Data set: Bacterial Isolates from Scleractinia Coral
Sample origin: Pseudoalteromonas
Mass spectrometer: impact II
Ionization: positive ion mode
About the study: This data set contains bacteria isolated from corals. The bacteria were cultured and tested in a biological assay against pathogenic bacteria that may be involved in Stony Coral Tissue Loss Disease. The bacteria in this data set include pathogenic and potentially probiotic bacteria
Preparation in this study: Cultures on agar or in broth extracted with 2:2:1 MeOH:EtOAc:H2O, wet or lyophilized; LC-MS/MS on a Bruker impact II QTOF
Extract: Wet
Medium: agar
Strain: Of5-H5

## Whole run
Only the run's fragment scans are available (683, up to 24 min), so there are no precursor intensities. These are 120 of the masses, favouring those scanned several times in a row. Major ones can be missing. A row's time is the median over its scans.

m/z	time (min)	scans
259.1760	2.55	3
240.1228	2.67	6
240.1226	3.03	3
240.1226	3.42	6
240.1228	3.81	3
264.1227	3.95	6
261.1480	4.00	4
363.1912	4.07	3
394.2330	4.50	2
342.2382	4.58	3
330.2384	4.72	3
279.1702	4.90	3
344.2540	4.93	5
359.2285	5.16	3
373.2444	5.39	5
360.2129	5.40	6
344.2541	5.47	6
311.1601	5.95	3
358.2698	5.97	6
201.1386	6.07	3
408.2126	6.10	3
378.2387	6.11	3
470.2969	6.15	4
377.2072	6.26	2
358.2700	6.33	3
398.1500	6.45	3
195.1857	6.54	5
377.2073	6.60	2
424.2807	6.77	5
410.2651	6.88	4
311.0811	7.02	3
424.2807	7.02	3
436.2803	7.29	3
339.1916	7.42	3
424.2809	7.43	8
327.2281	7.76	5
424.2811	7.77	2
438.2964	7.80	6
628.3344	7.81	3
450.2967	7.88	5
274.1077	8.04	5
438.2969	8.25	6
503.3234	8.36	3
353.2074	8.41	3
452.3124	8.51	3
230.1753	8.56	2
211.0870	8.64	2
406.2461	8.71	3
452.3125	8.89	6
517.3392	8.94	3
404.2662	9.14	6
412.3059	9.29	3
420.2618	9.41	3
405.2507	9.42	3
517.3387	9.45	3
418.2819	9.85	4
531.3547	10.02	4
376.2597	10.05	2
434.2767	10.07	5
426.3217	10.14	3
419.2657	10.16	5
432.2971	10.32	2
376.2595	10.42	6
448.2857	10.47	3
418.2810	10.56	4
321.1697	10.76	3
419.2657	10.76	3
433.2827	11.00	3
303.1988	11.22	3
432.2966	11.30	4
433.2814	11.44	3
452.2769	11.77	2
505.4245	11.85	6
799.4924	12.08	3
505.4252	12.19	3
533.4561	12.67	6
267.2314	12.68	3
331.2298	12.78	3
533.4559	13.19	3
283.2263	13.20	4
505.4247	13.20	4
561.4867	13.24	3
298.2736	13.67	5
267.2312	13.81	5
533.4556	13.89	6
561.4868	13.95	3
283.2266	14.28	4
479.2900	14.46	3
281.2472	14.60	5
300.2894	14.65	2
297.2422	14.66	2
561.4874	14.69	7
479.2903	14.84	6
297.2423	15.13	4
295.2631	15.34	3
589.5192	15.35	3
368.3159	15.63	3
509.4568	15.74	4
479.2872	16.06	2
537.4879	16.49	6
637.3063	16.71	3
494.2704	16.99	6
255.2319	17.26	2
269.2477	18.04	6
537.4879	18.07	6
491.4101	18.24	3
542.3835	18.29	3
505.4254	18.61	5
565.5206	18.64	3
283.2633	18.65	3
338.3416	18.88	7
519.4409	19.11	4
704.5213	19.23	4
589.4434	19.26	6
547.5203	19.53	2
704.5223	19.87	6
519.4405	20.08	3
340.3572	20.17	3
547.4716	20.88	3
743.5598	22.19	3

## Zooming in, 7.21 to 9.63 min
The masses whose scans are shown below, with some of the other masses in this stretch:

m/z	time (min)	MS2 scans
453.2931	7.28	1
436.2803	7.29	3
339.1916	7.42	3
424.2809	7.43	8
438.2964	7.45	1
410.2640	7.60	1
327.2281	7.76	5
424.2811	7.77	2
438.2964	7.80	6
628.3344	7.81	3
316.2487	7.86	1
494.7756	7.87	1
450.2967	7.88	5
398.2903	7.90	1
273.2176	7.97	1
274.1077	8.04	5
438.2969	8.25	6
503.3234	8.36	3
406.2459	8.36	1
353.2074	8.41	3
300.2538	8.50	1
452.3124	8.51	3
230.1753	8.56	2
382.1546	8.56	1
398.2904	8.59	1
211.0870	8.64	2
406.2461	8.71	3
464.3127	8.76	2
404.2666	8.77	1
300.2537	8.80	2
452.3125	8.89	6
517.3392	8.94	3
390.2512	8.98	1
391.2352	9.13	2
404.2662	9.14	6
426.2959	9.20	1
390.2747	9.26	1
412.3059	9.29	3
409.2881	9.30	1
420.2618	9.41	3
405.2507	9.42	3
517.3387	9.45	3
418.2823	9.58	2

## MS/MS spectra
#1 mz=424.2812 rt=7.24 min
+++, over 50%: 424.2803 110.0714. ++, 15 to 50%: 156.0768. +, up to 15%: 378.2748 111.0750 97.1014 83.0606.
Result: Ion C22H38N3O5+, likely [M+H]+ of C22H37N3O5; structure open. (p = 0.98). Class: Carboxylic acids and derivatives.
Structure candidates for C22H37N3O5 [M+H]+, most likely first:
- O=C(O)CCCCCCCCCCCCCCC(=O)NC(Cc1cnc[nH]1)C(=O)O (in silico) (0.13)
- CCCCCCCC(=O)OCCCCCCCC(=O)NC(Cc1cnc[nH]1)C(=O)O (in silico) (0.03)
- other (0.84)
Peak assignments:
- 424.2803 = precursor
- 378.2748 = C21H36N3O3+ loss of CH2O2
- 156.0768 = C6H10N3O2+
- 110.0714 = C5H8N3+
- 97.1014 = C7H13+
- 83.0606 = C4H7N2+

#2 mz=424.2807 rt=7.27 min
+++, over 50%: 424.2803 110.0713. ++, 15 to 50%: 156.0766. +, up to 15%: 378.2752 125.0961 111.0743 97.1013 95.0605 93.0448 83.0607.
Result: Ion C22H38N3O5+, likely [M+H]+ of C22H37N3O5; structure open. (p = 0.98). Class: Carboxylic acids and derivatives.
Structure candidates for C22H37N3O5 [M+H]+, most likely first:
- O=C(O)CCCCCCCCCCCCCCC(=O)NC(Cc1cnc[nH]1)C(=O)O (in silico) (0.13)
- CCCCCCCC(=O)OCCCCCCCC(=O)NC(Cc1cnc[nH]1)C(=O)O (in silico) (0.03)
- other (0.84)
Peak assignments:
- 424.2803 = precursor
- 378.2752 = C21H36N3O3+ loss of CH2O2
- 156.0766 = C6H10N3O2+
- 125.0961 = C8H13O+
- 110.0713 = C5H8N3+
- 97.1013 = C7H13+
- 95.0605 = C5H7N2+
- 83.0607 = C4H7N2+

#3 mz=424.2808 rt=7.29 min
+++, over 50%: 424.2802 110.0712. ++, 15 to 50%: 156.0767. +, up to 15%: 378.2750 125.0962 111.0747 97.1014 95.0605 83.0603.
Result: Ion C22H38N3O5+, likely [M+H]+ of C22H37N3O5; structure open. (p = 0.98). Class: Carboxylic acids and derivatives.
Structure candidates for C22H37N3O5 [M+H]+, most likely first:
- O=C(O)CCCCCCCCCCCCCCC(=O)NC(Cc1cnc[nH]1)C(=O)O (in silico) (0.13)
- CCCCCCCC(=O)OCCCCCCCC(=O)NC(Cc1cnc[nH]1)C(=O)O (in silico) (0.03)
- other (0.84)
Peak assignments:
- 424.2802 = precursor
- 378.2750 = C21H36N3O3+ loss of CH2O2
- 156.0767 = C6H10N3O2+
- 125.0962 = C8H13O+
- 110.0712 = C5H8N3+
- 97.1014 = C7H13+
- 95.0605 = C5H7N2+
- 83.0603 = C4H7N2+

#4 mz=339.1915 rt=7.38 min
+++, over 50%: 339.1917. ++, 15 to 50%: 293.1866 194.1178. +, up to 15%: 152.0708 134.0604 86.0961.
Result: Ion C17H27N2O5+, likely [M+H]+ of C17H26N2O5; structure open. (p = 0.73).
Structure candidates for C17H26N2O5 [M+H]+, most likely first:
- CCOC(=O)C(Cc1ccc(O)c(O)c1)NC(=O)C(N)CC(C)C (0.07)
- CCOC(=O)C(CC(C)C)NC(=O)C(N)Cc1ccc(O)c(O)c1 (0.05)
- CCOC(=O)C(NC(=O)C(N)Cc1ccc(O)c(O)c1)C(C)CC (0.04)
- other (0.84)
Peak assignments:
- 339.1917 = precursor
- 293.1866 = C16H25N2O3+ loss of CH2O2
- 194.1178 = C11H16NO2+ loss of C6H11NO3
- 152.0708 = C8H10NO2+ loss of C9H17NO3
- 134.0604 = C8H8NO+
- 86.0961 = C5H12N+

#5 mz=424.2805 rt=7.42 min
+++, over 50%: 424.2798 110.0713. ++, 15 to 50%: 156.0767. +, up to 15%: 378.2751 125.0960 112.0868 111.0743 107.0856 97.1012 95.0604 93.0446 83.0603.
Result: Ion C22H38N3O5+, likely [M+H]+ of C22H37N3O5; structure open. (p = 0.98). Class: Carboxylic acids and derivatives.
Structure candidates for C22H37N3O5 [M+H]+, most likely first:
- O=C(O)CCCCCCCCCCCCCCC(=O)NC(Cc1cnc[nH]1)C(=O)O (in silico) (0.13)
- CCCCCCCC(=O)OCCCCCCCC(=O)NC(Cc1cnc[nH]1)C(=O)O (in silico) (0.03)
- other (0.84)
Peak assignments:
- 424.2798 = precursor
- 378.2751 = C21H36N3O3+ loss of CH2O2
- 156.0767 = C6H10N3O2+
- 125.0960 = C8H13O+
- 112.0868 = C5H10N3+
- 110.0713 = C5H8N3+
- 107.0856 = C8H11+
- 97.1012 = C7H13+
- 95.0604 = C5H7N2+
- 83.0603 = C4H7N2+

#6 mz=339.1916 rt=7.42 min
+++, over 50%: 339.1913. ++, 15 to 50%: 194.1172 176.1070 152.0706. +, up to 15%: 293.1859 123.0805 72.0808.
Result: Ion C17H27N2O5+, likely [M+H]+ of C17H26N2O5; structure open. (p = 0.84). Class: Carboxylic acids and derivatives.
Peak assignments:
- 339.1913 = precursor
- 293.1859 = C16H25N2O3+ loss of CH2O2
- 194.1172 = C11H16NO2+ loss of C6H11NO3
- 176.1070 = C11H14NO+ loss of C6H13NO4
- 152.0706 = C8H10NO2+ loss of C9H17NO3
- 123.0805 = C8H11O+
- 72.0808 = C4H10N+

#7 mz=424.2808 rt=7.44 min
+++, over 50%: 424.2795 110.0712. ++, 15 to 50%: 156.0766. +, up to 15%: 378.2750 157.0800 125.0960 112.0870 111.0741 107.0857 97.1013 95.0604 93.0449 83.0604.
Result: Ion C22H38N3O5+, likely [M+H]+ of C22H37N3O5; structure open. (p = 0.98). Class: Carboxylic acids and derivatives.
Structure candidates for C22H37N3O5 [M+H]+, most likely first:
- O=C(O)CCCCCCCCCCCCCCC(=O)NC(Cc1cnc[nH]1)C(=O)O (in silico) (0.13)
- CCCCCCCC(=O)OCCCCCCCC(=O)NC(Cc1cnc[nH]1)C(=O)O (in silico) (0.03)
- other (0.84)
Peak assignments:
- 424.2795 = precursor
- 378.2750 = C21H36N3O3+ loss of CH2O2
- 156.0766 = C6H10N3O2+
- 125.0960 = C8H13O+
- 112.0870 = C5H10N3+
- 110.0712 = C5H8N3+
- 107.0857 = C8H11+
- 97.1013 = C7H13+
- 95.0604 = C5H7N2+
- 83.0604 = C4H7N2+

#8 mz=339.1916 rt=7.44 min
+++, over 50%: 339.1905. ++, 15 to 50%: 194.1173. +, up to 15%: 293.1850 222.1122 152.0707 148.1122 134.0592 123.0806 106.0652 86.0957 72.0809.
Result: Ion C17H27N2O5+, likely [M+H]+ of C17H26N2O5; structure open. (p = 0.83). Class: Carboxylic acids and derivatives.
Peak assignments:
- 339.1905 = precursor
- 293.1850 = C16H25N2O3+ loss of CH2O2
- 222.1122 = C12H16NO3+ loss of C5H11NO2
- 194.1173 = C11H16NO2+ loss of C6H11NO3
- 152.0707 = C8H10NO2+ loss of C9H17NO3
- 148.1122 = C10H14N+ loss of C7H13NO5
- 134.0592 = C8H8NO+
- 123.0806 = C8H11O+
- 106.0652 = C7H8N+
- 86.0957 = C5H12N+
- 72.0809 = C4H10N+

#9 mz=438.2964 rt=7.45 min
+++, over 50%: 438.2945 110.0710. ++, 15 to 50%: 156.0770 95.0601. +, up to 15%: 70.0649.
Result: Ion formula C23H40N3O5+; adduct and structure open. (p = 0.99). Class: Carboxylic acids and derivatives.
Peak assignments:
- 438.2945 = precursor
- 156.0770 = C6H10N3O2+
- 110.0710 = C5H8N3+
- 95.0601 = C5H7N2+
- 70.0649 = C4H8N+

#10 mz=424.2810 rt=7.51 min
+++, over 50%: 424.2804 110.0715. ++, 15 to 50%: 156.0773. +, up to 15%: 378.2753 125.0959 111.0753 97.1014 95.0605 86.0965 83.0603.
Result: Ion C22H38N3O5+, likely [M+H]+ of C22H37N3O5; structure open. (p = 0.98).
Structure candidates for C22H37N3O5 [M+H]+, most likely first:
- O=C(O)CCCCCCCCCCCCCCC(=O)NC(Cc1cnc[nH]1)C(=O)O (in silico) (0.13)
- CCCCCCCC(=O)OCCCCCCCC(=O)NC(Cc1cnc[nH]1)C(=O)O (in silico) (0.03)
- other (0.84)
Peak assignments:
- 424.2804 = precursor
- 378.2753 = C21H36N3O3+ loss of CH2O2
- 156.0773 = C6H10N3O2+
- 125.0959 = C8H13O+
- 110.0715 = C5H8N3+
- 97.1014 = C7H13+
- 95.0605 = C5H7N2+
- 83.0603 = C4H7N2+

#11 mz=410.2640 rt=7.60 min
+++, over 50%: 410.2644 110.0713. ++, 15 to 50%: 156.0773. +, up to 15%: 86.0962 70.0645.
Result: Tentative composition C21H36N3O5+. (p = 0.80). Class: Carboxylic acids and derivatives.
Structure candidates for C21H35N3O5 [M+H]+, most likely first:
- O=C(O)CCCCCCCCCCCCCC(=O)NC(Cc1cnc[nH]1)C(=O)O (in silico) (0.11)
- other (0.89)
Peak assignments:
- 410.2644 = precursor
- 156.0773 = C6H10N3O2+
- 110.0713 = C5H8N3+
- 86.0962 = C5H12N+
- 70.0645 = C4H8N+

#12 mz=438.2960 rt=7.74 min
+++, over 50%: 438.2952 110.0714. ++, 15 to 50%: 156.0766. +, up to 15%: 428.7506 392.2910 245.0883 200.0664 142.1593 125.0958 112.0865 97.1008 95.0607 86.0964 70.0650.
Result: Ion C23H40N3O5+, likely [M+H]+ of C23H39N3O5; structure open. (p = 0.93).
Structure candidates for C23H39N3O5 [M+H]+, most likely first:
- O=C(O)CCCCCCCCCCCCCCCC(=O)NC(Cc1cnc[nH]1)C(=O)O (in silico) (0.12)
- CCCCCCCCOC(=O)CCCCCCCC(=O)NC(Cc1cnc[nH]1)C(=O)O (in silico) (0.04)
- other (0.84)
Peak assignments:
- 438.2952 = precursor
- 392.2910 = C22H38N3O3+ loss of CH2O2
- 200.0664 = C7H10N3O4+
- 156.0766 = C6H10N3O2+
- 142.1593 = C9H20N+
- 125.0958 = C8H13O+
- 112.0865 = C5H10N3+
- 110.0714 = C5H8N3+
- 97.1008 = C7H13+
- 95.0607 = C5H7N2+
- 86.0964 = C5H12N+
- 70.0650 = C4H8N+

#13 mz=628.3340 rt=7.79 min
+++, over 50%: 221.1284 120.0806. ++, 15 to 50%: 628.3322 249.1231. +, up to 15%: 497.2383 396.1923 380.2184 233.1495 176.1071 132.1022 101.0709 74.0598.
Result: Ion C32H46N5O8+, likely [M+H]+ of C32H45N5O8; structure open. (p = 0.99). Class: Carboxylic acids and derivatives.
Structure candidates for C32H45N5O8 [M+H]+, most likely first:
- CC(C)CC(NC(=O)C(NC(=O)C(Cc1ccccc1)NC(=O)C(Cc1ccccc1)NC(=O)C(N)C(C)O)C(C)O)C(=O)O (in silico) (0.09)
- CCC(C)C(NC(=O)C(NC(=O)C(Cc1ccccc1)NC(=O)C(Cc1ccccc1)NC(=O)C(N)C(C)O)C(C)O)C(=O)O (in silico) (0.08)
- other (0.83)
Peak assignments:
- 628.3322 = precursor
- 497.2383 = C26H33N4O6+ loss of C6H13NO2
- 396.1923 = C22H26N3O4+
- 380.2184 = C19H30N3O5+
- 249.1231 = C13H17N2O3+
- 233.1495 = C10H21N2O4+
- 221.1284 = C12H17N2O2+
- 176.1071 = C11H14NO+
- 120.0806 = C8H10N+
- 101.0709 = C4H9N2O+
- 74.0598 = C3H8NO+

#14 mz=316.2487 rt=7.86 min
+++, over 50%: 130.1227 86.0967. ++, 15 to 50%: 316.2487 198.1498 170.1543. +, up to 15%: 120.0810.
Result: Ranked ion formulas (unconfirmed): C17H34NO4+, score 0.86. If C17H34NO4+: fragment formulas: 198.1498 C11H20NO2+, 170.1543 C10H20NO+, 130.1227 C7H16NO+, 120.0810 C8H10N+, 86.0967 C5H12N+.

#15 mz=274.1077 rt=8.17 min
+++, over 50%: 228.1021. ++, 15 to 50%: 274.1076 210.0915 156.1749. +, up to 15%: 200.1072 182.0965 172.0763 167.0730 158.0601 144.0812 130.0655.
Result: Ion C15H16NO4+, likely [M+H]+ of C15H15NO4; structure open. (p = 0.97).
Peak assignments:
- 274.1076 = precursor
- 228.1021 = C14H14NO2+ loss of CH2O2
- 210.0915 = C14H12NO+ loss of CH2O2 + H2O
- 182.0965 = C13H12N+ loss of C2H4O4
- 158.0601 = C10H8NO+ loss of C5H8O3
- 130.0655 = C9H8N+ loss of C6H8O4

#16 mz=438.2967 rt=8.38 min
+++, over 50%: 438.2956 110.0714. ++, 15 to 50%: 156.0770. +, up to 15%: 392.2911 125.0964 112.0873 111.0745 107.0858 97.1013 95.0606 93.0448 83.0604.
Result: Ion C23H40N3O5+, likely [M+H]+ of C23H39N3O5; structure open. (p = 0.96). Class: Carboxylic acids and derivatives.
Structure candidates for C23H39N3O5 [M+H]+, most likely first:
- O=C(O)CCCCCCCCCCCCCCCC(=O)NC(Cc1cnc[nH]1)C(=O)O (in silico) (0.12)
- CCCCCCCCOC(=O)CCCCCCCC(=O)NC(Cc1cnc[nH]1)C(=O)O (in silico) (0.04)
- other (0.84)
Peak assignments:
- 438.2956 = precursor
- 392.2911 = C22H38N3O3+ loss of CH2O2
- 156.0770 = C6H10N3O2+
- 125.0964 = C8H13O+
- 112.0873 = C5H10N3+
- 110.0714 = C5H8N3+
- 107.0858 = C8H11+
- 97.1013 = C7H13+
- 95.0606 = C5H7N2+
- 83.0604 = C4H7N2+

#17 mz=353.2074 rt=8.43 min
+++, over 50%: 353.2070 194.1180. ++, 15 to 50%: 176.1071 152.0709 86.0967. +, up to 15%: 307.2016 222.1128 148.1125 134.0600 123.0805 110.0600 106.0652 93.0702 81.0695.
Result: Ion C18H29N2O5+, likely [M+H]+ of C18H28N2O5; structure open. (p = 0.82). Class: Carboxylic acids and derivatives.
Peak assignments:
- 353.2070 = precursor
- 307.2016 = C17H27N2O3+ loss of CH2O2
- 222.1128 = C12H16NO3+ loss of C6H13NO2
- 194.1180 = C11H16NO2+ loss of C7H13NO3
- 176.1071 = C11H14NO+ loss of C7H15NO4
- 152.0709 = C8H10NO2+
- 148.1125 = C10H14N+
- 134.0600 = C8H8NO+
- 123.0805 = C8H11O+
- 110.0600 = C6H8NO+
- 106.0652 = C7H8N+
- 93.0702 = C7H9+
- 86.0967 = C5H12N+
- 81.0695 = C6H9+

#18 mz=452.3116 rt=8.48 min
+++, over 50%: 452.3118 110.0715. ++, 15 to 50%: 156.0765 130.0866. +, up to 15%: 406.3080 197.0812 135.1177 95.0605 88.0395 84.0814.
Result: Ion C24H42N3O5+, likely [M+H]+ of C24H41N3O5; structure open. (p = 0.93). Class: Carboxylic acids and derivatives.
Structure candidates for C24H41N3O5 [M+H]+, most likely first:
- O=C(O)CCCCCCCCCCCCCCCCC(=O)NC(Cc1cnc[nH]1)C(=O)O (in silico) (0.18)
- other (0.82)
Peak assignments:
- 452.3118 = precursor
- 406.3080 = C23H40N3O3+ loss of CH2O2
- 197.0812 = C10H13O4+
- 156.0765 = C6H10N3O2+
- 135.1177 = C10H15+
- 130.0866 = C6H12NO2+
- 110.0715 = C5H8N3+
- 95.0605 = C5H7N2+
- 88.0395 = C3H6NO2+
- 84.0814 = C5H10N+

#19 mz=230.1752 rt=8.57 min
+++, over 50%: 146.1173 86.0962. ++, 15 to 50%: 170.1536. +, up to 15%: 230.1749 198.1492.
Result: Ion C12H24NO3+, likely [M+H]+ of C12H23NO3; structure open. (p = 0.99). Class: Carboxylic acids and derivatives.
Structure candidates for C12H23NO3 [M+H]+, most likely first:
- methyl 4-methyl-2-(pentanoylamino)pentanoate, CCCCC(=O)NC(CC(C)C)C(=O)OC (0.10)
- other (0.90)
Peak assignments:
- 230.1749 = precursor
- 198.1492 = C11H20NO2+ loss of CH4O
- 170.1536 = C10H20NO+ loss of C2H4O2
- 146.1173 = C7H16NO2+ loss of C5H8O
- 86.0962 = C5H12N+ loss of C7H12O3

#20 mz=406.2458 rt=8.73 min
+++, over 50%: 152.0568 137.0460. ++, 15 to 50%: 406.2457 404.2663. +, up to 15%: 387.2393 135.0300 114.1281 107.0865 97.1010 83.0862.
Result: Ion C20H32N5O4+, likely [M+H]+ of C20H31N5O4; structure open. (p = 0.92).
Structure candidates for C20H31N5O4 [M+H]+, most likely first:
- O=C(O)CCCCCCCCCCCCCC(=O)Nc1nc2[nH]cnc2c(=O)[nH]1 (in silico) (0.22)
- other (0.78)
Peak assignments:
- 406.2457 = precursor
- 152.0568 = C5H6N5O+
- 137.0460 = C5H5N4O+
- 135.0300 = C5H3N4O+
- 114.1281 = C7H16N+
- 97.1010 = C7H13+

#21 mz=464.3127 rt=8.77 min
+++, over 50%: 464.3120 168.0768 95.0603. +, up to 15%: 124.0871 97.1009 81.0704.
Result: Fragments with one fitting formula: 97.1009 C7H13+, 95.0603 C5H7N2+, 81.0704 C6H9+. Ranked ion formulas (unconfirmed): C25H42N3O5+, score 0.27.

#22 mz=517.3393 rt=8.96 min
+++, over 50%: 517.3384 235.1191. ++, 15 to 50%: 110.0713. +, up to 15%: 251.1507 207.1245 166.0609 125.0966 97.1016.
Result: Fragments with one fitting formula: 125.0966 C8H13O+, 97.1016 C7H13+. Ranked ion formulas (unconfirmed): C28H45N4O5+, score 0.24.

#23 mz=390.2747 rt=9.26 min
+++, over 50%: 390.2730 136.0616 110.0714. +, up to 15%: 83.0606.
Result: Ion C22H36N3O3+, likely [M+H]+ of C22H35N3O3; structure open. (p = 0.71).
Peak assignments:
- 390.2730 = precursor
- 110.0714 = C5H8N3+
- 83.0606 = C4H7N2+

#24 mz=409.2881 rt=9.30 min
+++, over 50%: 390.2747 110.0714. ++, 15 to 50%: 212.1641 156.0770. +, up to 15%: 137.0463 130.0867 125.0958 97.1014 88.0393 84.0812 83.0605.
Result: Fragments with one fitting formula: 130.0867 C6H12NO2+, 97.1014 C7H13+, 84.0812 C5H10N+.

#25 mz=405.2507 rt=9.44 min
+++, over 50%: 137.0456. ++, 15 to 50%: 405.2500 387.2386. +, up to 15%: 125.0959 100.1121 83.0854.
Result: Ion C21H33N4O4+, likely [M+H]+ of C21H32N4O4; structure open. (p = 0.80).
Structure candidates for C21H32N4O4 [M+H]+, most likely first:
- O=C(O)CCCCCCCCCCCCCCC(=O)n1cnc2c(=O)[nH]cnc21 (in silico) (0.07)
- CCCCCCC(C(=O)CCCCCCCC(=O)O)n1cnc2c(=O)[nH]cnc21 (in silico) (0.03)
- other (0.90)
Peak assignments:
- 405.2500 = precursor
- 387.2386 = C21H31N4O3+ loss of H2O
- 137.0456 = C5H5N4O+
- 125.0959 = C8H13O+
- 100.1121 = C6H14N+

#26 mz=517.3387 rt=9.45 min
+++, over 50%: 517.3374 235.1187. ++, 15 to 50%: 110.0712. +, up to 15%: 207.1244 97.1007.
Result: Fragments with one fitting formula: 97.1007 C7H13+. Ranked ion formulas (unconfirmed): C28H45N4O5+, score 0.10.

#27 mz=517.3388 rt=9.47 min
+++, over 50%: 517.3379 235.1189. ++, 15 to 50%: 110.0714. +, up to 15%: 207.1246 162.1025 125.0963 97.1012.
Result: Fragments with one fitting formula: 125.0963 C8H13O+, 97.1012 C7H13+. Ranked ion formulas (unconfirmed): C28H45N4O5+, score 0.10.

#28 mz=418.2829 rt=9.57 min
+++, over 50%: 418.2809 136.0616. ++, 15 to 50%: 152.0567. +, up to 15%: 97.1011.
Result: Ion C22H36N5O3+, likely [M+H]+ of C22H35N5O3; structure open. This scan alone may not settle the call. (p = 0.71).
Peak assignments:
- 418.2809 = precursor
- 152.0567 = C5H6N5O+
- 136.0616 = C5H6N5+
- 97.1011 = C7H13+

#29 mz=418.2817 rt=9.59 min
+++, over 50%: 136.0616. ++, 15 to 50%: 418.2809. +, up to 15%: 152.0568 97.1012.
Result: Ion C22H36N5O3+, likely [M+H]+ of C22H35N5O3; structure open. (p = 0.75).
Peak assignments:
- 418.2809 = precursor
- 152.0568 = C5H6N5O+
- 136.0616 = C5H6N5+
- 97.1012 = C7H13+

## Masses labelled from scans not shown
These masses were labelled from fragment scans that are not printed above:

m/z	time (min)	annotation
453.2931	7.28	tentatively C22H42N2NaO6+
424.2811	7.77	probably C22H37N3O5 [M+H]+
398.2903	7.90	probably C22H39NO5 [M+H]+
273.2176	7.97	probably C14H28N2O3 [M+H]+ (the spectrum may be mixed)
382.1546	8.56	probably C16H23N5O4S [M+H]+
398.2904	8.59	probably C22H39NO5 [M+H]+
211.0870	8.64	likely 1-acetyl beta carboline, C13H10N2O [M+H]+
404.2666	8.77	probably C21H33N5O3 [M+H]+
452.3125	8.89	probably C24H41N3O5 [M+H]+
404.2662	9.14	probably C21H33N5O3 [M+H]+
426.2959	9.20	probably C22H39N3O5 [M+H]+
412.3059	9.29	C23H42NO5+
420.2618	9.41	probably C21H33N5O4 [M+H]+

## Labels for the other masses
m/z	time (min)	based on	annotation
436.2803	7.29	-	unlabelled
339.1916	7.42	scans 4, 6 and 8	probably C17H26N2O5 [M+H]+
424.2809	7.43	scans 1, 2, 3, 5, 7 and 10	probably C22H37N3O5 [M+H]+
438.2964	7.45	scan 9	C23H40N3O5+
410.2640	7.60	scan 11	tentatively C21H36N3O5+
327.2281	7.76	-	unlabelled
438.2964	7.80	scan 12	probably C23H39N3O5 [M+H]+
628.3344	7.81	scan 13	probably C32H45N5O8 [M+H]+
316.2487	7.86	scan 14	unlabelled
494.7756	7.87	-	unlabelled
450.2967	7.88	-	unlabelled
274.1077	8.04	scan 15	probably C15H15NO4 [M+H]+
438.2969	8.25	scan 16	probably C23H39N3O5 [M+H]+
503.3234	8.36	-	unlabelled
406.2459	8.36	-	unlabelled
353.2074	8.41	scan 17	probably C18H28N2O5 [M+H]+
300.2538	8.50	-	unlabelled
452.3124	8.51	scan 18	probably C24H41N3O5 [M+H]+
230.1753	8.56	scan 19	probably C12H23NO3 [M+H]+
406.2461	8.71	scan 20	probably C20H31N5O4 [M+H]+
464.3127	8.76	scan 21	unlabelled
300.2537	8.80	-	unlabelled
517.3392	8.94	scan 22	unlabelled
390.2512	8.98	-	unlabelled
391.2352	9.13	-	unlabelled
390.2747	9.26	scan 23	probably C22H35N3O3 [M+H]+
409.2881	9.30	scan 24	unlabelled
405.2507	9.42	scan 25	probably C21H32N4O4 [M+H]+
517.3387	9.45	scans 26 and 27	unlabelled
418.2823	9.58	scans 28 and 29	probably C22H35N5O3 [M+H]+